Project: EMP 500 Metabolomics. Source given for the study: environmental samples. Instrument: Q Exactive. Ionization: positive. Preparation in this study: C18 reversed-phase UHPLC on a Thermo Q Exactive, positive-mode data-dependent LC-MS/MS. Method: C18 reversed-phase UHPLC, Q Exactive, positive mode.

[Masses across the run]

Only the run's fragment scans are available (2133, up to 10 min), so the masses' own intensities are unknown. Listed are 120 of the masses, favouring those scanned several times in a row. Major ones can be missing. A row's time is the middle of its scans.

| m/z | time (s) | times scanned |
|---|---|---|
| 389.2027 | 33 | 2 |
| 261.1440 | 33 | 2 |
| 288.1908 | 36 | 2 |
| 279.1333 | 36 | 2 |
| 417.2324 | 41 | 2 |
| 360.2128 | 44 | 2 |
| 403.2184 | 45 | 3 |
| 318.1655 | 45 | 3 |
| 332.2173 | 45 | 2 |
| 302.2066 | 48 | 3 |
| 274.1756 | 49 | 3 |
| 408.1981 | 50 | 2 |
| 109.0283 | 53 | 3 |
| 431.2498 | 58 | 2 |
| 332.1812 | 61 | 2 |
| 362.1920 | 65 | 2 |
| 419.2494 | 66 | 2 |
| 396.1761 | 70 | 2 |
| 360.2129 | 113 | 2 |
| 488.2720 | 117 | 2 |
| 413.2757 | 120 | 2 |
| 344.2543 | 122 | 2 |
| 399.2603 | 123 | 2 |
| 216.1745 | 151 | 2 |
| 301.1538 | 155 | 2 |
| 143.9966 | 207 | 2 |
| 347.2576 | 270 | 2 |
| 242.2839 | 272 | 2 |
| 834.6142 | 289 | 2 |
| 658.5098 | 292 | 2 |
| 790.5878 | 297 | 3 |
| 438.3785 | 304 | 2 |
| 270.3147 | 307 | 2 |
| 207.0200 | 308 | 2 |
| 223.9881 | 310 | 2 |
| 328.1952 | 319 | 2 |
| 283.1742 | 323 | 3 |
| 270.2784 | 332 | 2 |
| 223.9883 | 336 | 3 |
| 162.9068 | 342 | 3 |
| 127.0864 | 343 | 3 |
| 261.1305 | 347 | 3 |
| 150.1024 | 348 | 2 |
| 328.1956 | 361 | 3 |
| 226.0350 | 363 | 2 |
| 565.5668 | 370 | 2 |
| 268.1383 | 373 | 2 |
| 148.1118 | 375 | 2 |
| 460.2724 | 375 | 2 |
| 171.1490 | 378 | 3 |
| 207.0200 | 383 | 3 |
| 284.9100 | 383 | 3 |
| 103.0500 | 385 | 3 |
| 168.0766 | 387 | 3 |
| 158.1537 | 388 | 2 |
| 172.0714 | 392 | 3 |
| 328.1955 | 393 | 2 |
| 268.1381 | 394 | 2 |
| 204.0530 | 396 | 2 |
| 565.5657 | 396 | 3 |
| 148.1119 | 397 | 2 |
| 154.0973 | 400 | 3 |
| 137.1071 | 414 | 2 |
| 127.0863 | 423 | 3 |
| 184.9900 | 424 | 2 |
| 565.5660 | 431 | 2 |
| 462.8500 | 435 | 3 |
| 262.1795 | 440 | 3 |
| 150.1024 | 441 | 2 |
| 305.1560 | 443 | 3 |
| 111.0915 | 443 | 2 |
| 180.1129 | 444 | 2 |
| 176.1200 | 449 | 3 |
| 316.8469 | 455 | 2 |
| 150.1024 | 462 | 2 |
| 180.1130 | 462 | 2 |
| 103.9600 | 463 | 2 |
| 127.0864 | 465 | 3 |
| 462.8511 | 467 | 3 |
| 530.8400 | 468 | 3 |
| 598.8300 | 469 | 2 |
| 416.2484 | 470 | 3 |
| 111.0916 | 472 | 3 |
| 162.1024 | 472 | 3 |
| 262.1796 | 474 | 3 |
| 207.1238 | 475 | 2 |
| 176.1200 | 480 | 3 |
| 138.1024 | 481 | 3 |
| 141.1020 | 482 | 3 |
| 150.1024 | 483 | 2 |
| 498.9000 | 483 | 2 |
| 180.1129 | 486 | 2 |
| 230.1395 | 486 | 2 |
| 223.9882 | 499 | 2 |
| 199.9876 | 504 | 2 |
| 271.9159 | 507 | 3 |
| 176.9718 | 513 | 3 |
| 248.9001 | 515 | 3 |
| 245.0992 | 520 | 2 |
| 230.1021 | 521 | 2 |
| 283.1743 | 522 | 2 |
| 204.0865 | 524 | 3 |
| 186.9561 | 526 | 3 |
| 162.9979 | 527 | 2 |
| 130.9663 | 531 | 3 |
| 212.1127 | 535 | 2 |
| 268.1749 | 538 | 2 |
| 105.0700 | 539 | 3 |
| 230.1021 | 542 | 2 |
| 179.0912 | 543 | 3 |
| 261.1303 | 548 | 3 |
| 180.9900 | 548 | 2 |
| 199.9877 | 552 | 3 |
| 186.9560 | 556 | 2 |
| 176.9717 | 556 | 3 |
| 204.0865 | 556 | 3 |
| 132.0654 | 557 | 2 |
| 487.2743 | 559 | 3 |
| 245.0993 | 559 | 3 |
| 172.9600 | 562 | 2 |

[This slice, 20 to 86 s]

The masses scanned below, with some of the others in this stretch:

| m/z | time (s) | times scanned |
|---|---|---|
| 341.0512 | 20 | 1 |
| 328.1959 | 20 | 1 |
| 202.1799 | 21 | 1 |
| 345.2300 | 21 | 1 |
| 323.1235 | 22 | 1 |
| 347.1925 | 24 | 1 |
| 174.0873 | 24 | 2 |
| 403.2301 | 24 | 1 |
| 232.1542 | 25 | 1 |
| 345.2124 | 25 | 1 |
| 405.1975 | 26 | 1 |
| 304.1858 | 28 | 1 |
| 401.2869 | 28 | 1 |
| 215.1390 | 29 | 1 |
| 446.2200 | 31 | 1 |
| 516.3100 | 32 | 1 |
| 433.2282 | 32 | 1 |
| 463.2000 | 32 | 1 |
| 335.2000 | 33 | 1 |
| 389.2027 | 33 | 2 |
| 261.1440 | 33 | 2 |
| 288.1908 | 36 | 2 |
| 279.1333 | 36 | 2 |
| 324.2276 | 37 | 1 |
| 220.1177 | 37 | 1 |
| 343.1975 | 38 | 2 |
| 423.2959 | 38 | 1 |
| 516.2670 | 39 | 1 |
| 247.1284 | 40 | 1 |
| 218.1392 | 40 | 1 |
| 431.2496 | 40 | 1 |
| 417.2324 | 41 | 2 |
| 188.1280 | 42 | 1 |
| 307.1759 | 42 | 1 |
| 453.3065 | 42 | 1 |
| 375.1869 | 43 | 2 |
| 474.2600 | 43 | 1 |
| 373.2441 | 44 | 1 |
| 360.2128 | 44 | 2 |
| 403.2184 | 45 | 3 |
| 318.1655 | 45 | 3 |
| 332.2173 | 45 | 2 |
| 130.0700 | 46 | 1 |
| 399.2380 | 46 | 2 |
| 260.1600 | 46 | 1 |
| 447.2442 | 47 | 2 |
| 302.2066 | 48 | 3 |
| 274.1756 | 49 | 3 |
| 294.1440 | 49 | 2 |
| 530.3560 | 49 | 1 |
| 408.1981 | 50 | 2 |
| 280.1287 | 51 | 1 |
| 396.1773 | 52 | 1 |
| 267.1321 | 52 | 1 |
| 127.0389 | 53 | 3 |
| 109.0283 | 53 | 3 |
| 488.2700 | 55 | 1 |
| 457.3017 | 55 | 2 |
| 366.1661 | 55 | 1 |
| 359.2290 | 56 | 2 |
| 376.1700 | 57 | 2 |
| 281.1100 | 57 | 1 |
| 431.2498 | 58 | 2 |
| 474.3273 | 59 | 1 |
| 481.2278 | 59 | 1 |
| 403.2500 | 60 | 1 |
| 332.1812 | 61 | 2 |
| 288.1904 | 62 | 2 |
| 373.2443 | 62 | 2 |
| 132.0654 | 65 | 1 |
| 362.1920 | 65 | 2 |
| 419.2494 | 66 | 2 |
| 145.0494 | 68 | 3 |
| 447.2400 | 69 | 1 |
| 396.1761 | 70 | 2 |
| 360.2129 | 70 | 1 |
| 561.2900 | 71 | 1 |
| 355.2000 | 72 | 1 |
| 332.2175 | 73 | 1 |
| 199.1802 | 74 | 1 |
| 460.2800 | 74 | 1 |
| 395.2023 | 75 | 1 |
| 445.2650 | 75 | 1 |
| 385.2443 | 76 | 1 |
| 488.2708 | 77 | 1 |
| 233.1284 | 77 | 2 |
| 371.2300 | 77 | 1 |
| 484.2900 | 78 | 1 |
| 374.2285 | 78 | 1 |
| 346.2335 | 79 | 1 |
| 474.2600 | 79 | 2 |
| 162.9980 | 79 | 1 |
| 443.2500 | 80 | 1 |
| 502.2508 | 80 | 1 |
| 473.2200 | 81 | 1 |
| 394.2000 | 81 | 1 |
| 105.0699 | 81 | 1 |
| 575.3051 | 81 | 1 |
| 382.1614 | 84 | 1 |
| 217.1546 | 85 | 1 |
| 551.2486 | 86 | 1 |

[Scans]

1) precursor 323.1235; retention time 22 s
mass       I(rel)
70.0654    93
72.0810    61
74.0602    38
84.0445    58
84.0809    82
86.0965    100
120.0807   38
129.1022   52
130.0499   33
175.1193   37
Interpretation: Ranked ion formulas (unconfirmed): C15H19N2O6+, score 0.52. The first would be C15H18N2O6 as [M+H]+. If C15H19N2O6+: assigned product ions: 130.0499 C5H8NO3+, 129.1022 C6H13N2O+, 120.0807 C8H10N+, 86.0965 C5H12N+, 84.0809 C5H10N+, 84.0445 C4H6NO+, 74.0602 C3H8NO+, 72.0810 C4H10N+, 70.0654 C4H8N+. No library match.

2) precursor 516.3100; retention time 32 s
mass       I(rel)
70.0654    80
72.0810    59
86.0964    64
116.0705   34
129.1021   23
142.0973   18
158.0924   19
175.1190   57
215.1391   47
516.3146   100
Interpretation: C22H42N7O7+; most likely C22H41N7O7 as [M+H]+. No structure assigned. This scan alone may not settle the call.
Peak formulas, by exact mass: 516.3146: C22H42N7O7+ (precursor); 215.1391: C10H19N2O3+; 175.1190: C6H15N4O2+; 158.0924: C6H12N3O2+; 142.0973: C6H12N3O+; 129.1021: C6H13N2O+; 116.0705: C5H10NO2+; 86.0964: C5H12N+; 72.0810: C4H10N+; 70.0654: C4H8N+

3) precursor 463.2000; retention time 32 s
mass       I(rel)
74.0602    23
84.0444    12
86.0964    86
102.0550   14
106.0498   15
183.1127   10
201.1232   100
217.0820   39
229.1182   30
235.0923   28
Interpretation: Low-mass fragments fit 106.0498 C3H8NO3+, 102.0550 C4H8NO2+, 86.0964 C5H12N+, 84.0444 C4H6NO+, 74.0602 C3H8NO+. Commonly read as 86.0964 (leucine or isoleucine immonium), though other structures fit. Formula: undetermined. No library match.

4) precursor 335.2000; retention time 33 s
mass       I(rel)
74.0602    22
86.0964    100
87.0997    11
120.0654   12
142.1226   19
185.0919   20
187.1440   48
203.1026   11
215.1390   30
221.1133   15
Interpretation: Tentatively Thr-Thr-Ile, CCC(C)C(NC(=O)C(NC(=O)C(N)C(C)O)C(C)O)C(=O)O or a related isomer (C14H27N3O6, [M+H]+). The selected precursor is its M+1 isotope peak.

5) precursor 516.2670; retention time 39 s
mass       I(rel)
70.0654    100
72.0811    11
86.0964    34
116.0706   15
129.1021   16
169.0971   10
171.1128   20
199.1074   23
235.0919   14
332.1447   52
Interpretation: Low-mass fragments fit 116.0706 C5H10NO2+, 86.0964 C5H12N+, 72.0811 C4H10N+, 70.0654 C4H8N+. Commonly read as 86.0964 (leucine or isoleucine immonium), 70.0654 (proline immonium), though other structures fit. Formula: undetermined. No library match.

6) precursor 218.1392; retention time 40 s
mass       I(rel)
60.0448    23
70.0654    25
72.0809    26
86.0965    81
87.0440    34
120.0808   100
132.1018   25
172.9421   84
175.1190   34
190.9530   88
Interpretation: Tentative composition C10H20NO4+.
Peak formulas, by exact mass: 132.1018: C6H14NO2+ (loss of C4H6O2); 120.0808: C8H10N+; 87.0440: C4H7O2+; 86.0965: C5H12N+; 72.0809: C4H10N+; 70.0654: C4H8N+; 60.0448: C2H6NO+

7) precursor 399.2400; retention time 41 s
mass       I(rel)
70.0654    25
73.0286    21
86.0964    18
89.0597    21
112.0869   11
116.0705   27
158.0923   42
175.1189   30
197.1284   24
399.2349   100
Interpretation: Low-mass fragments fit 158.0923 C6H12N3O2+, 116.0705 C5H10NO2+, 112.0869 C5H10N3+, 89.0597 C4H9O2+, 86.0964 C5H12N+, 73.0286 C3H5O2+, 70.0654 C4H8N+. Commonly read as 89.0597 (polyethylene glycol unit), 86.0964 (leucine or isoleucine immonium), 70.0654 (proline immonium), though other structures fit. Formula: undetermined. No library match.

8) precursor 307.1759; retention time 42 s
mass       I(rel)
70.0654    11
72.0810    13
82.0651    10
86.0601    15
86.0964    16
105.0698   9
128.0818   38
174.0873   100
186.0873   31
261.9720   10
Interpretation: Tentative composition C15H23N4O3+.
Peak formulas, by exact mass: 186.0873: C7H12N3O3+; 174.0873: C6H12N3O3+; 128.0818: C5H10N3O+; 105.0698: C8H9+; 86.0964: C5H12N+; 86.0601: C4H8NO+; 82.0651: C5H8N+; 72.0810: C4H10N+; 70.0654: C4H8N+

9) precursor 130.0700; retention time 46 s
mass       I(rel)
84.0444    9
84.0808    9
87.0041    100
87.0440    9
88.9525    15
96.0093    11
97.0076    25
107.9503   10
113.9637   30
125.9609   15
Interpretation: Low-mass fragments fit 84.0808 C5H10N+. Formula: undetermined. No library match.

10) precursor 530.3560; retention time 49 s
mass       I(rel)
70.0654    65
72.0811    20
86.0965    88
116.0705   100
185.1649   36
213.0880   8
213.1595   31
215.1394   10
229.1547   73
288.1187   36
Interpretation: Low-mass fragments fit 116.0705 C5H10NO2+, 86.0965 C5H12N+, 72.0811 C4H10N+, 70.0654 C4H8N+. Commonly read as 86.0965 (leucine or isoleucine immonium), 70.0654 (proline immonium), though other structures fit. Formula: undetermined. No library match.

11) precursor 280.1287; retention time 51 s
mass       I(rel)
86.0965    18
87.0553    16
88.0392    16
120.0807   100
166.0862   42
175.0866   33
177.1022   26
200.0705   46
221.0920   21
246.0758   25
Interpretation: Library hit: asparaginyl-phenylalanine; C13H17N3O4; [M+H]+; NC(=O)CC(N)C(=O)NC(Cc1ccccc1)C(=O)O. Compound class: Organic acids and derivatives / Carboxylic acids and derivatives.
Peak formulas, by exact mass: 221.0920: C11H13N2O3+ (*C(N)C(=O)NC(Cc1ccccc1)C(=O)O); 200.0705: C12H10NO2+; 177.1022: C10H13N2O+; 175.0866: C10H11N2O+; 166.0862: C9H12NO2+ (*NC(Cc1ccccc1)C(=O)O); 120.0807: C8H10N+ phenylalanine immonium; 87.0553: C3H7N2O+; 86.0965: C5H12N+

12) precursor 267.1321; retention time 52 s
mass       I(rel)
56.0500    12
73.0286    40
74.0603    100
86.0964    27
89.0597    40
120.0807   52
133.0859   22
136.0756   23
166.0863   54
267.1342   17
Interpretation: [M+H]+ of C13H18N2O4. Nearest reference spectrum H-Thr-Phe-OH, C(C)(O)C(N)C(=O)NC(Cc1ccccc1)C(=O)O; the fit is partial, so an isomer is as likely. Compound class: Organic acids and derivatives > Carboxylic acids and derivatives.
Peak formulas, by exact mass: 267.1342: C13H19N2O4+ (precursor); 166.0863: C9H12NO2+; 136.0756: C8H10NO+; 133.0859: C6H13O3+; 120.0807: C8H10N+; 89.0597: C4H9O2+; 86.0964: C5H12N+; 74.0603: C3H8NO+; 73.0286: C3H5O2+; 56.0500: C3H6N+

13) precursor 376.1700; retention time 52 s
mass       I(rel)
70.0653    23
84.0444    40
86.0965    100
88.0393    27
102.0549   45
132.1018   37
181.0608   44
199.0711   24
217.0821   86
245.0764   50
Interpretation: C15H26N3O8+; most likely C15H25N3O8 as [M+H]+. No structure assigned. Likely class: Polypeptides.
Candidates for C15H25N3O8 [M+H]+, with the chance of each: Asp-Glu-Leu, CC(C)CC(NC(=O)C(CCC(=O)O)NC(=O)C(N)CC(=O)O)C(=O)O, p=0.10; Asp-Glu-Ile, CCC(C)C(NC(=O)C(CCC(=O)O)NC(=O)C(N)CC(=O)O)C(=O)O, p=0.07; Glu-Asp-Ile, CCC(C)C(NC(=O)C(CC(=O)O)NC(=O)C(N)CCC(=O)O)C(=O)O, p=0.04; not listed, p=0.79
Peak formulas, by exact mass: 245.0764: C9H13N2O6+; 217.0821: C8H13N2O5+; 199.0711: C8H11N2O4+; 181.0608: C8H9N2O3+; 132.1018: C6H14NO2+; 102.0549: C4H8NO2+; 88.0393: C3H6NO2+; 86.0965: C5H12N+; 84.0444: C4H6NO+; 70.0653: C4H8N+

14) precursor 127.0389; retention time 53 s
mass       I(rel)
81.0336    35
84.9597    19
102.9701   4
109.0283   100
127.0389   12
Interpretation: Composition C6H7O3+; not identified further.
Peak formulas, by exact mass: 127.0389: C6H7O3+ (precursor); 109.0283: C6H5O2+ (loss of H2O); 81.0336: C5H5O+ (loss of CH2O2)

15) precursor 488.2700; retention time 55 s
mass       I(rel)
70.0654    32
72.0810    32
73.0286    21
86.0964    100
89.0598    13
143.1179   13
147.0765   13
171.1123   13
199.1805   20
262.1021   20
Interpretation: C21H38N5O8+; most likely C21H37N5O8 as [M+H]+. No structure assigned.
Peak formulas, by exact mass: 262.1021: C9H16N3O6+; 199.1805: C11H23N2O+; 171.1123: C8H15N2O2+; 147.0765: C5H11N2O3+; 143.1179: C7H15N2O+; 89.0598: C4H9O2+; 86.0964: C5H12N+; 73.0286: C3H5O2+; 72.0810: C4H10N+; 70.0654: C4H8N+

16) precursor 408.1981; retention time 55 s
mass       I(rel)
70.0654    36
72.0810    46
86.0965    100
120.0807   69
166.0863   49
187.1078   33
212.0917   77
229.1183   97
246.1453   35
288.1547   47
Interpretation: C16H30N3O9+; most likely C16H29N3O9 as [M+H]+. No structure assigned.
Peak formulas, by exact mass: 288.1547: C12H22N3O5+; 246.1453: C10H20N3O4+; 229.1183: C10H17N2O4+; 212.0917: C10H14NO4+; 187.1078: C8H15N2O3+; 166.0863: C9H12NO2+; 120.0807: C8H10N+; 86.0965: C5H12N+; 72.0810: C4H10N+; 70.0654: C4H8N+

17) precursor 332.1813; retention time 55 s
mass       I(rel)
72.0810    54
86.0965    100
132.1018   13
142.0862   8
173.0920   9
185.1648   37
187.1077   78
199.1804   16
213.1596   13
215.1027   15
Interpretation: C14H26N3O6+; most likely C14H25N3O6 as [M+H]+. No structure assigned.
Peak formulas, by exact mass: 215.1027: C9H15N2O4+; 213.1596: C11H21N2O2+; 199.1804: C11H23N2O+; 187.1077: C8H15N2O3+; 185.1648: C10H21N2O+; 173.0920: C7H13N2O3+; 142.0862: C7H12NO2+; 132.1018: C6H14NO2+; 86.0965: C5H12N+; 72.0810: C4H10N+

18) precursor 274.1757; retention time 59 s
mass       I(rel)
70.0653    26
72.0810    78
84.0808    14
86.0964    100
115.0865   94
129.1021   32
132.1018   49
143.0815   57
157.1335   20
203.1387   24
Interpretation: C12H24N3O4+; most likely C12H23N3O4 as [M+H]+. No structure assigned.
Peak formulas, by exact mass: 203.1387: C9H19N2O3+ (loss of C3H5NO); 157.1335: C8H17N2O+; 143.0815: C6H11N2O2+; 132.1018: C6H14NO2+; 129.1021: C6H13N2O+; 115.0865: C5H11N2O+; 86.0964: C5H12N+; 84.0808: C5H10N+; 72.0810: C4H10N+; 70.0653: C4H8N+

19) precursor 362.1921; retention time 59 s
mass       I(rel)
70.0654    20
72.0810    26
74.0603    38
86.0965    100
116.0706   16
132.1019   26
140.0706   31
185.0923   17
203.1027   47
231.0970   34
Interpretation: C15H28N3O7+; most likely C15H27N3O7 as [M+H]+. No structure assigned.
Peak formulas, by exact mass: 231.0970: C9H15N2O5+; 203.1027: C8H15N2O4+; 185.0923: C8H13N2O3+; 140.0706: C7H10NO2+; 132.1019: C6H14NO2+; 116.0706: C5H10NO2+; 86.0965: C5H12N+; 74.0603: C3H8NO+; 72.0810: C4H10N+; 70.0654: C4H8N+

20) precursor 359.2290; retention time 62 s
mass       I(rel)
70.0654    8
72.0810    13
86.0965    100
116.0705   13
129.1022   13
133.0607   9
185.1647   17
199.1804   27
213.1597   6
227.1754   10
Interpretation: C16H31N4O5+; most likely C16H30N4O5 as [M+H]+. No structure assigned. Likely class: Polypeptides.
Peak formulas, by exact mass: 227.1754: C12H23N2O2+; 213.1597: C11H21N2O2+; 199.1804: C11H23N2O+; 185.1647: C10H21N2O+; 133.0607: C4H9N2O3+; 129.1022: C6H13N2O+; 116.0705: C5H10NO2+; 86.0965: C5H12N+; 72.0810: C4H10N+; 70.0654: C4H8N+

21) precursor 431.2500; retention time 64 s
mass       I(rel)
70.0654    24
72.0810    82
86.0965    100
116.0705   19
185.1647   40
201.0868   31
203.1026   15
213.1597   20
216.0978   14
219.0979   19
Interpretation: C19H35N4O7+; most likely C19H34N4O7 as [M+H]+. No structure assigned. Likely class: Polypeptides.
Peak formulas, by exact mass: 219.0979: C8H15N2O5+; 216.0978: C8H14N3O4+; 213.1597: C11H21N2O2+; 203.1026: C8H15N2O4+; 201.0868: C8H13N2O4+; 185.1647: C10H21N2O+; 116.0705: C5H10NO2+; 86.0965: C5H12N+; 72.0810: C4H10N+; 70.0654: C4H8N+

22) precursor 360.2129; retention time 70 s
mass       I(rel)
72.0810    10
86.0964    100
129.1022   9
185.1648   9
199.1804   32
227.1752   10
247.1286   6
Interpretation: C16H30N3O6+; most likely C16H29N3O6 as [M+H]+. No structure assigned.
Candidates for C16H29N3O6 [M+H]+, with the chance of each: Ile-Ile-Asp, CCC(C)C(N)C(=O)NC(C(=O)NC(CC(=O)O)C(=O)O)C(C)CC, p=0.11; Ile-Leu-Asp, CCC(C)C(N)C(=O)NC(CC(C)C)C(=O)NC(CC(=O)O)C(=O)O, p=0.09; Leu-Ile-Asp, CCC(C)C(NC(=O)C(N)CC(C)C)C(=O)NC(CC(=O)O)C(=O)O, p=0.08; Leu-Leu-Asp, CC(C)CC(N)C(=O)NC(CC(C)C)C(=O)NC(CC(=O)O)C(=O)O, p=0.06; not listed, p=0.66
Peak formulas, by exact mass: 247.1286: C10H19N2O5+; 227.1752: C12H23N2O2+; 199.1804: C11H23N2O+; 185.1648: C10H21N2O+; 129.1022: C6H13N2O+; 86.0964: C5H12N+; 72.0810: C4H10N+

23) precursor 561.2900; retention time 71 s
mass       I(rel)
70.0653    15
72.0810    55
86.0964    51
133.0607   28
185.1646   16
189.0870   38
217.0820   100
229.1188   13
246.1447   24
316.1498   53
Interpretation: Low-mass fragments fit 86.0964 C5H12N+, 72.0810 C4H10N+, 70.0653 C4H8N+. Commonly read as 86.0964 (leucine or isoleucine immonium), though other structures fit. Formula: undetermined. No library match.

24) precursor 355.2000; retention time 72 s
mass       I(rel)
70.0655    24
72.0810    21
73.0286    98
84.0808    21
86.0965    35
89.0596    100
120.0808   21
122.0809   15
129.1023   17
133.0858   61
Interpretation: Low-mass fragments fit 129.1023 C6H13N2O+, 122.0809 C4H12NO3+, 120.0808 C8H10N+, 89.0596 C4H9O2+, 86.0965 C5H12N+, 84.0808 C5H10N+, 73.0286 C3H5O2+, 72.0810 C4H10N+, 70.0655 C4H8N+. Commonly read as 120.0808 (phenylalanine immonium), 89.0596 (polyethylene glycol unit), 86.0965 (leucine or isoleucine immonium), though other structures fit. Formula: undetermined. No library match.

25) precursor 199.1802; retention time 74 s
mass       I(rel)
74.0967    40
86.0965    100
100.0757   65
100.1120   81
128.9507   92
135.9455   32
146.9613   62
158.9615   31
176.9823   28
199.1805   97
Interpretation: Tentative composition C11H23N2O+. This scan alone may not settle the call.

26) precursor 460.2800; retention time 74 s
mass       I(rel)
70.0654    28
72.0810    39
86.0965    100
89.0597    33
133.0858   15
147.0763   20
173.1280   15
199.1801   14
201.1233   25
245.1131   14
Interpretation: Low-mass fragments fit 147.0763 C5H11N2O3+, 89.0597 C4H9O2+, 86.0965 C5H12N+, 72.0810 C4H10N+, 70.0654 C4H8N+. Commonly read as 89.0597 (polyethylene glycol unit), 86.0965 (leucine or isoleucine immonium), 70.0654 (proline immonium), though other structures fit. Ranked ion formulas (unconfirmed): C25H38N3O5+, score 0.34. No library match.

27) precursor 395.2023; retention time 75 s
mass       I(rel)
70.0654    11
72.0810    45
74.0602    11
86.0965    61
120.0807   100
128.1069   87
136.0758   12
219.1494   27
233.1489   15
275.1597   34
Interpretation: Precursor loses C6H10O5 to 233.1489. Low-mass fragments fit 136.0758 C8H10NO+, 120.0807 C8H10N+, 86.0965 C5H12N+, 74.0602 C3H8NO+, 72.0810 C4H10N+, 70.0654 C4H8N+. Commonly read as 120.0807 (phenylalanine immonium), 86.0965 (leucine or isoleucine immonium), though other structures fit. Ranked ion formulas (unconfirmed): C16H31N2O9+, score 0.34. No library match.

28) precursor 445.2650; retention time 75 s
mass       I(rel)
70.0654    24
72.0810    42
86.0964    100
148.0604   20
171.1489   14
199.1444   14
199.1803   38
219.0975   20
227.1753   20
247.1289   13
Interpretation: Tentatively CCC(C)C(NC(=O)C(N)CC(C)C)C(=O)NC(C)C(=O)NC(CCC(=O)O)C(=O)O or a related isomer (C20H36N4O7, [M+H]+).
Peak formulas, by exact mass: 247.1289: C10H19N2O5+; 227.1753: C12H23N2O2+; 219.0975: C8H15N2O5+; 199.1803: C11H23N2O+; 199.1444: C10H19N2O2+; 171.1489: C9H19N2O+; 148.0604: C5H10NO4+; 86.0964: C5H12N+; 72.0810: C4H10N+; 70.0654: C4H8N+

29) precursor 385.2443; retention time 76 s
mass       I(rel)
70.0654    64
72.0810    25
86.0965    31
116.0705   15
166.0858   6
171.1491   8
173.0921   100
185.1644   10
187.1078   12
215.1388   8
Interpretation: C18H33N4O5+; most likely C18H32N4O5 as [M+H]+. No structure assigned.
Candidates for C18H32N4O5 [M+H]+, with the chance of each: CC(C)CC(NC(=O)C(N)C(C)C)C(=O)N1CCCC1C(=O)NCC(=O)O, p=0.11; CCC(C)C(NC(=O)C(N)C(C)C)C(=O)N1CCCC1C(=O)NCC(=O)O (in silico), p=0.04; not listed, p=0.85
Peak formulas, by exact mass: 215.1388: C10H19N2O3+; 187.1078: C8H15N2O3+; 185.1644: C10H21N2O+; 173.0921: C7H13N2O3+; 171.1491: C9H19N2O+; 166.0858: C9H12NO2+; 116.0705: C5H10NO2+; 86.0965: C5H12N+; 72.0810: C4H10N+; 70.0654: C4H8N+

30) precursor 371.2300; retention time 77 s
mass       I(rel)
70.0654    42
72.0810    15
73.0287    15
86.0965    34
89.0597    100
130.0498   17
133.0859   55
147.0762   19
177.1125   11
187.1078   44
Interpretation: Low-mass fragments fit 147.0762 C5H11N2O3+, 130.0498 C5H8NO3+, 89.0597 C4H9O2+, 86.0965 C5H12N+, 73.0287 C3H5O2+, 72.0810 C4H10N+, 70.0654 C4H8N+. Commonly read as 89.0597 (polyethylene glycol unit), 86.0965 (leucine or isoleucine immonium), 70.0654 (proline immonium), though other structures fit. Formula: undetermined. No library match.

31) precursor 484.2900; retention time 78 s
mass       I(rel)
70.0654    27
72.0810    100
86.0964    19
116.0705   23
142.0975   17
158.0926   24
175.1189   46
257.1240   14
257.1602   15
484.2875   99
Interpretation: C21H38N7O6+; most likely C21H37N7O6 as [M+H]+. No structure assigned.
Candidates for C21H37N7O6 [M+H]+, with the chance of each: CC(C)C(NC(=O)C1CCC(=O)N1)C(=O)NC(C(=O)NC(CCCNC(=N)N)C(=O)O)C(C)C (in silico), p=0.14; not listed, p=0.86
Peak formulas, by exact mass: 484.2875: C21H38N7O6+ (precursor); 257.1602: C11H21N4O3+; 257.1240: C10H17N4O4+; 175.1189: C6H15N4O2+; 158.0926: C6H12N3O2+; 142.0975: C6H12N3O+; 116.0705: C5H10NO2+; 86.0964: C5H12N+; 72.0810: C4H10N+; 70.0654: C4H8N+

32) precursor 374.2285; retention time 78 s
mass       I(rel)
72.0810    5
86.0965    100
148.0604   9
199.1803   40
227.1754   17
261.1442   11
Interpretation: Tentatively Ile-Ile-Glu, CCC(C)C(N)C(=O)NC(C(=O)NC(CCC(=O)O)C(=O)O)C(C)CC or a related isomer (C17H31N3O6, [M+H]+).
Candidates for C17H31N3O6 [M+H]+, with the chance of each: Ile-Ile-Glu, CCC(C)C(N)C(=O)NC(C(=O)NC(CCC(=O)O)C(=O)O)C(C)CC, p=0.17; Leu-Leu-Glu, CC(C)CC(N)C(=O)NC(CC(C)C)C(=O)NC(CCC(=O)O)C(=O)O, p=0.10; Ile-Leu-Glu, CCC(C)C(N)C(=O)NC(CC(C)C)C(=O)NC(CCC(=O)O)C(=O)O, p=0.07; Leu-Ile-Glu, CCC(C)C(NC(=O)C(N)CC(C)C)C(=O)NC(CCC(=O)O)C(=O)O, p=0.05; not listed, p=0.61
Peak formulas, by exact mass: 261.1442: C11H21N2O5+; 227.1754: C12H23N2O2+; 199.1803: C11H23N2O+; 148.0604: C5H10NO4+; 86.0965: C5H12N+; 72.0810: C4H10N+

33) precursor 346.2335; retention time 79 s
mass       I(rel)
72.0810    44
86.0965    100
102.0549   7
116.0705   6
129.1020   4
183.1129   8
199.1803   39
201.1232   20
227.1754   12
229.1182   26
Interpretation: Tentatively Leu-Thr-Ile, CCC(C)C(NC(=O)C(NC(=O)C(N)CC(C)C)C(C)O)C(=O)O or a related isomer (C16H31N3O5, [M+H]+). Likely class: Polypeptides.
Peak formulas, by exact mass: 229.1182: C10H17N2O4+; 227.1754: C12H23N2O2+; 201.1232: C9H17N2O3+; 199.1803: C11H23N2O+; 183.1129: C9H15N2O2+; 129.1020: C6H13N2O+; 116.0705: C5H10NO2+; 102.0549: C4H8NO2+; 86.0965: C5H12N+; 72.0810: C4H10N+

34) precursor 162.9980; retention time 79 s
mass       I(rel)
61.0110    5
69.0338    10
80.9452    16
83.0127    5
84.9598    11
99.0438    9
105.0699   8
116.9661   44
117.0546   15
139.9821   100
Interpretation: Reads as inorganic or metal-containing ion. This scan alone may not settle the call.

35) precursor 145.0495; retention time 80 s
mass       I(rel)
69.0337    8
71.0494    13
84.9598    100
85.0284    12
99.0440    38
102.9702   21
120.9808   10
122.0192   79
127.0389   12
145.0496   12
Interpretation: Tentative composition C6H9O4+. Some main peaks are unassigned, so the spectrum may be mixed.

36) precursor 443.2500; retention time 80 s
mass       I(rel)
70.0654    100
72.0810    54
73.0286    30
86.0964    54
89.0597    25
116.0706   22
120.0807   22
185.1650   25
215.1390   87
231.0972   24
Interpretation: C20H35N4O7+; most likely C20H34N4O7 as [M+H]+. No structure assigned. Likely class: Polypeptides.
Peak formulas, by exact mass: 231.0972: C9H15N2O5+; 215.1390: C10H19N2O3+; 185.1650: C10H21N2O+; 120.0807: C8H10N+; 116.0706: C5H10NO2+; 89.0597: C4H9O2+; 86.0964: C5H12N+; 73.0286: C3H5O2+; 72.0810: C4H10N+; 70.0654: C4H8N+

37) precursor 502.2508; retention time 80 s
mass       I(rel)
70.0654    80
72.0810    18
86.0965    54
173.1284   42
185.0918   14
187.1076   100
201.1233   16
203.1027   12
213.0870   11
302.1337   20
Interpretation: C21H36N5O9+; most likely C21H35N5O9 as [M+H]+. No structure assigned.
Peak formulas, by exact mass: 302.1337: C12H20N3O6+; 213.0870: C9H13N2O4+; 203.1027: C8H15N2O4+; 201.1233: C9H17N2O3+; 187.1076: C8H15N2O3+; 185.0918: C8H13N2O3+; 173.1284: C8H17N2O2+; 86.0965: C5H12N+; 72.0810: C4H10N+; 70.0654: C4H8N+

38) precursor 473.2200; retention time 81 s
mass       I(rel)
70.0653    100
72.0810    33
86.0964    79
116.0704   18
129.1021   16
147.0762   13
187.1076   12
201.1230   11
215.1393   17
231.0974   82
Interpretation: Low-mass fragments fit 147.0762 C5H11N2O3+, 116.0704 C5H10NO2+, 86.0964 C5H12N+, 72.0810 C4H10N+, 70.0653 C4H8N+. Commonly read as 86.0964 (leucine or isoleucine immonium), 70.0653 (proline immonium), though other structures fit. Formula: undetermined. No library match.

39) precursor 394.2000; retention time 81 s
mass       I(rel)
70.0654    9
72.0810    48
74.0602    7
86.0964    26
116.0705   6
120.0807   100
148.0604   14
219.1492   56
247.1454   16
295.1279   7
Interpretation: Low-mass fragments fit 120.0807 C8H10N+, 116.0705 C5H10NO2+, 86.0964 C5H12N+, 74.0602 C3H8NO+, 72.0810 C4H10N+, 70.0654 C4H8N+. Commonly read as 120.0807 (phenylalanine immonium), 86.0964 (leucine or isoleucine immonium), though other structures fit. Ranked ion formulas (unconfirmed): C16H32N3O6S+, score 0.24. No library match.

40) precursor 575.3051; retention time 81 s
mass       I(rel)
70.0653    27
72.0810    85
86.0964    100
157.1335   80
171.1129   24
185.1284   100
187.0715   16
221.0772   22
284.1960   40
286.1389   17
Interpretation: Tentative composition C24H43N6O10+. This scan alone may not settle the call.
Peak formulas, by exact mass: 286.1389: C12H20N3O5+; 284.1960: C14H26N3O3+; 187.0715: C7H11N2O4+; 185.1284: C9H17N2O2+; 171.1129: C8H15N2O2+; 157.1335: C8H17N2O+; 86.0964: C5H12N+; 72.0810: C4H10N+; 70.0653: C4H8N+

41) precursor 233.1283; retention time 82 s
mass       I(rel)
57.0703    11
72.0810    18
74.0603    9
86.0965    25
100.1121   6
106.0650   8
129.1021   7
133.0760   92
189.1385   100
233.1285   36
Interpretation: Tentative composition C13H17N2O2+.
Peak formulas, by exact mass: 233.1285: C13H17N2O2+ (precursor); 189.1385: C12H17N2+ (loss of CO2); 133.0760: C8H9N2+; 129.1021: C6H13N2O+; 106.0650: C7H8N+; 86.0965: C5H12N+; 74.0603: C3H8NO+; 72.0810: C4H10N+; 57.0703: C4H9+

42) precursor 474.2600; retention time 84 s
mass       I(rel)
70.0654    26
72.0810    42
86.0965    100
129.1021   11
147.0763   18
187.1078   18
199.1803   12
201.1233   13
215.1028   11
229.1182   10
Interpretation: Low-mass fragments fit 147.0763 C5H11N2O3+, 86.0965 C5H12N+, 72.0810 C4H10N+, 70.0654 C4H8N+. Commonly read as 86.0965 (leucine or isoleucine immonium), 70.0654 (proline immonium), though other structures fit. Ranked ion formulas (unconfirmed): C25H36N3O6+, score 0.08. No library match.

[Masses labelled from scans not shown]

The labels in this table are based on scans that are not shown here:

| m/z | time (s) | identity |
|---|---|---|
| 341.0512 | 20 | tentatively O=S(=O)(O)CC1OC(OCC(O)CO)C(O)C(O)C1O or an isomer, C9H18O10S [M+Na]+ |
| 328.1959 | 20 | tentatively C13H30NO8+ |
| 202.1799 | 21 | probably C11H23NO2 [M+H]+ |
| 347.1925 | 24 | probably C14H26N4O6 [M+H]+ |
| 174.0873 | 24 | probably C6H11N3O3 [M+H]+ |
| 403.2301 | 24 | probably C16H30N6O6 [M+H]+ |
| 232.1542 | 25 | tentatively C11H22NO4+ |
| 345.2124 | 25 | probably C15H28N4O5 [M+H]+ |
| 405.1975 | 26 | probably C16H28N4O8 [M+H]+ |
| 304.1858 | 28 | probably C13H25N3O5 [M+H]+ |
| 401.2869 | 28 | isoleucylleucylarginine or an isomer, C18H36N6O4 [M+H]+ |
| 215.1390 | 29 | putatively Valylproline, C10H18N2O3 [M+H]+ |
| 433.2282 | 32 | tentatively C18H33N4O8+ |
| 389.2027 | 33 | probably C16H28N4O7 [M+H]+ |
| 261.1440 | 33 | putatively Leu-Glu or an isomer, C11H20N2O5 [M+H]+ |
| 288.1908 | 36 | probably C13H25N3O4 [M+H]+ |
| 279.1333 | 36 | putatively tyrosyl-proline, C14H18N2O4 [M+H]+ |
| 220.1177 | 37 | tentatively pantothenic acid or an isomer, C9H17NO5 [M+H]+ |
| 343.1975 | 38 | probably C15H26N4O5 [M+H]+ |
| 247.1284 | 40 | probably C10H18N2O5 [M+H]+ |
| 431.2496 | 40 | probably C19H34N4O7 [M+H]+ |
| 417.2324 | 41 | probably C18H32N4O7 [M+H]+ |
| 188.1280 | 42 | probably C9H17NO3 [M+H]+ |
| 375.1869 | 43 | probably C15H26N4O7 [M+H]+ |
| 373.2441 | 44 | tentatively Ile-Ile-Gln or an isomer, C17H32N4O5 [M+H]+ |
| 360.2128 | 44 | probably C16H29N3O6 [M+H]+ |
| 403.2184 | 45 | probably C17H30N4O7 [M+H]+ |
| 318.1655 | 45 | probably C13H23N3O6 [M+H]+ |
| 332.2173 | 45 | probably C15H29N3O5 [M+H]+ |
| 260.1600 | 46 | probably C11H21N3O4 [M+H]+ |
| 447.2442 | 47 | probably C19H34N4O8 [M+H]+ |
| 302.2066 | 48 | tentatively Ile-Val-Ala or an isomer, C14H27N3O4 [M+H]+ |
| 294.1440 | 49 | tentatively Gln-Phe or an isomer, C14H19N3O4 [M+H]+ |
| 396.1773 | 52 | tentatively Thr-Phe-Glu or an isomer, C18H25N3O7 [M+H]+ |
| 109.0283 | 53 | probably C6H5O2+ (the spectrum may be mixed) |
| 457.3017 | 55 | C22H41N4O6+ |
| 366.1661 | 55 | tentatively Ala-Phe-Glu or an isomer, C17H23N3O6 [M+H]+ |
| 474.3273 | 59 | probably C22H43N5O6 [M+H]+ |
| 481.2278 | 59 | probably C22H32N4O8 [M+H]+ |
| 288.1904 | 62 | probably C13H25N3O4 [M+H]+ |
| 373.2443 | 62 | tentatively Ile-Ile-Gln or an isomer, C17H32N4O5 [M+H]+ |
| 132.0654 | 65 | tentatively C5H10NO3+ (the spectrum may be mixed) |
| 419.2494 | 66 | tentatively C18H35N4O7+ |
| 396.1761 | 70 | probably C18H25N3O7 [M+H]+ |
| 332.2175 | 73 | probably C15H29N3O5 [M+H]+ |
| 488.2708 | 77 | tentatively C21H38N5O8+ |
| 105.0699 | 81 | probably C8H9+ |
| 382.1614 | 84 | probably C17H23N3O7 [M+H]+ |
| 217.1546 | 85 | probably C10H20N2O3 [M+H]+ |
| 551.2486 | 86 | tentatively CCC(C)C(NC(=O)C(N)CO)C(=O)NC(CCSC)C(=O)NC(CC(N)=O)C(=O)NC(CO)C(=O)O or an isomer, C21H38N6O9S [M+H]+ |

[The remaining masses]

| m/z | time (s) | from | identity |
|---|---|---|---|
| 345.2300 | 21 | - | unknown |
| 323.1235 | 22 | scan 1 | unknown |
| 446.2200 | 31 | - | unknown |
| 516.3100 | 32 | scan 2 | probably C22H41N7O7 [M+H]+ |
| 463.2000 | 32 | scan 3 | unknown |
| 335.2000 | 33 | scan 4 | perhaps an isotope peak of C14H28N3O6+ |
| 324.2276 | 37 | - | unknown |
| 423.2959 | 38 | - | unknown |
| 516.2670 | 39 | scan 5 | unknown |
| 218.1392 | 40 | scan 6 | tentatively C10H20NO4+ |
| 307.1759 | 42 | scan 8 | tentatively C15H23N4O3+ |
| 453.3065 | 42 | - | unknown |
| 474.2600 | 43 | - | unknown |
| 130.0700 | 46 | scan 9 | unknown |
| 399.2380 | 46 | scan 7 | unknown |
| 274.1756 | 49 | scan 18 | probably C12H23N3O4 [M+H]+ |
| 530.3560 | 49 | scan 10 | unknown |
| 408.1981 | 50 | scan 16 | probably C16H29N3O9 [M+H]+ |
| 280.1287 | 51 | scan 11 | putatively asparaginyl-phenylalanine, C13H17N3O4 [M+H]+ |
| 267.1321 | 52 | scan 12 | tentatively H-Thr-Phe-OH or an isomer, C13H18N2O4 [M+H]+ |
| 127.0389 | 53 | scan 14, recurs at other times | C6H7O3+ (perhaps background, or a peak's tail) |
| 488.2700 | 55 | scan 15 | probably C21H37N5O8 [M+H]+ |
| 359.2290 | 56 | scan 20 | probably C16H30N4O5 [M+H]+ |
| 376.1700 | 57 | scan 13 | probably C15H25N3O8 [M+H]+ |
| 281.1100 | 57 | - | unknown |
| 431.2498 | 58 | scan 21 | probably C19H34N4O7 [M+H]+ |
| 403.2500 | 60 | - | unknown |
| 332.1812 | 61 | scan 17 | probably C14H25N3O6 [M+H]+ |
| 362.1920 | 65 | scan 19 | probably C15H27N3O7 [M+H]+ |
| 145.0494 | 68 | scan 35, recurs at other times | tentatively C6H9O4+ (the spectrum may be mixed) (perhaps background, or a peak's tail) |
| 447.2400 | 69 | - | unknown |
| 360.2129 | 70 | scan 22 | probably C16H29N3O6 [M+H]+ |
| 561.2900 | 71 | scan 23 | unknown |
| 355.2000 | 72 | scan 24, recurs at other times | unknown (perhaps background, or a peak's tail) |
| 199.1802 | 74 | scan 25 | tentatively C11H23N2O+ |
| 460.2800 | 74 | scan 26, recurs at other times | unknown (perhaps background, or a peak's tail) |
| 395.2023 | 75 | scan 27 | unknown |
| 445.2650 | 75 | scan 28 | tentatively CCC(C)C(NC(=O)C(N)CC(C)C)C(=O)NC(C)C(=O)NC(CCC(=O)O)C(=O)O or an isomer, C20H36N4O7 [M+H]+ |
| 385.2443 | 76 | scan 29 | probably C18H32N4O5 [M+H]+ |
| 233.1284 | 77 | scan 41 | tentatively C13H17N2O2+ |
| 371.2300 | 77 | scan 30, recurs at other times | unknown (perhaps background, or a peak's tail) |
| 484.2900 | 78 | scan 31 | probably C21H37N7O6 [M+H]+ |
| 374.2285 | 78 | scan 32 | tentatively Ile-Ile-Glu or an isomer, C17H31N3O6 [M+H]+ |
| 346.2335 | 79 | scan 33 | tentatively Leu-Thr-Ile or an isomer, C16H31N3O5 [M+H]+ |
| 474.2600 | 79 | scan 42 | unknown |
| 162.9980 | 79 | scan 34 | probably an inorganic or metal-containing ion |
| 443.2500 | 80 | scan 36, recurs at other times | probably C20H34N4O7 [M+H]+ (perhaps background, or a peak's tail) |
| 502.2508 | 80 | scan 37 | probably C21H35N5O9 [M+H]+ |
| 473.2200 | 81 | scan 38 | unknown |
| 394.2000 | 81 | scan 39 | unknown |
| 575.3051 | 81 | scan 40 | tentatively C24H43N6O10+ |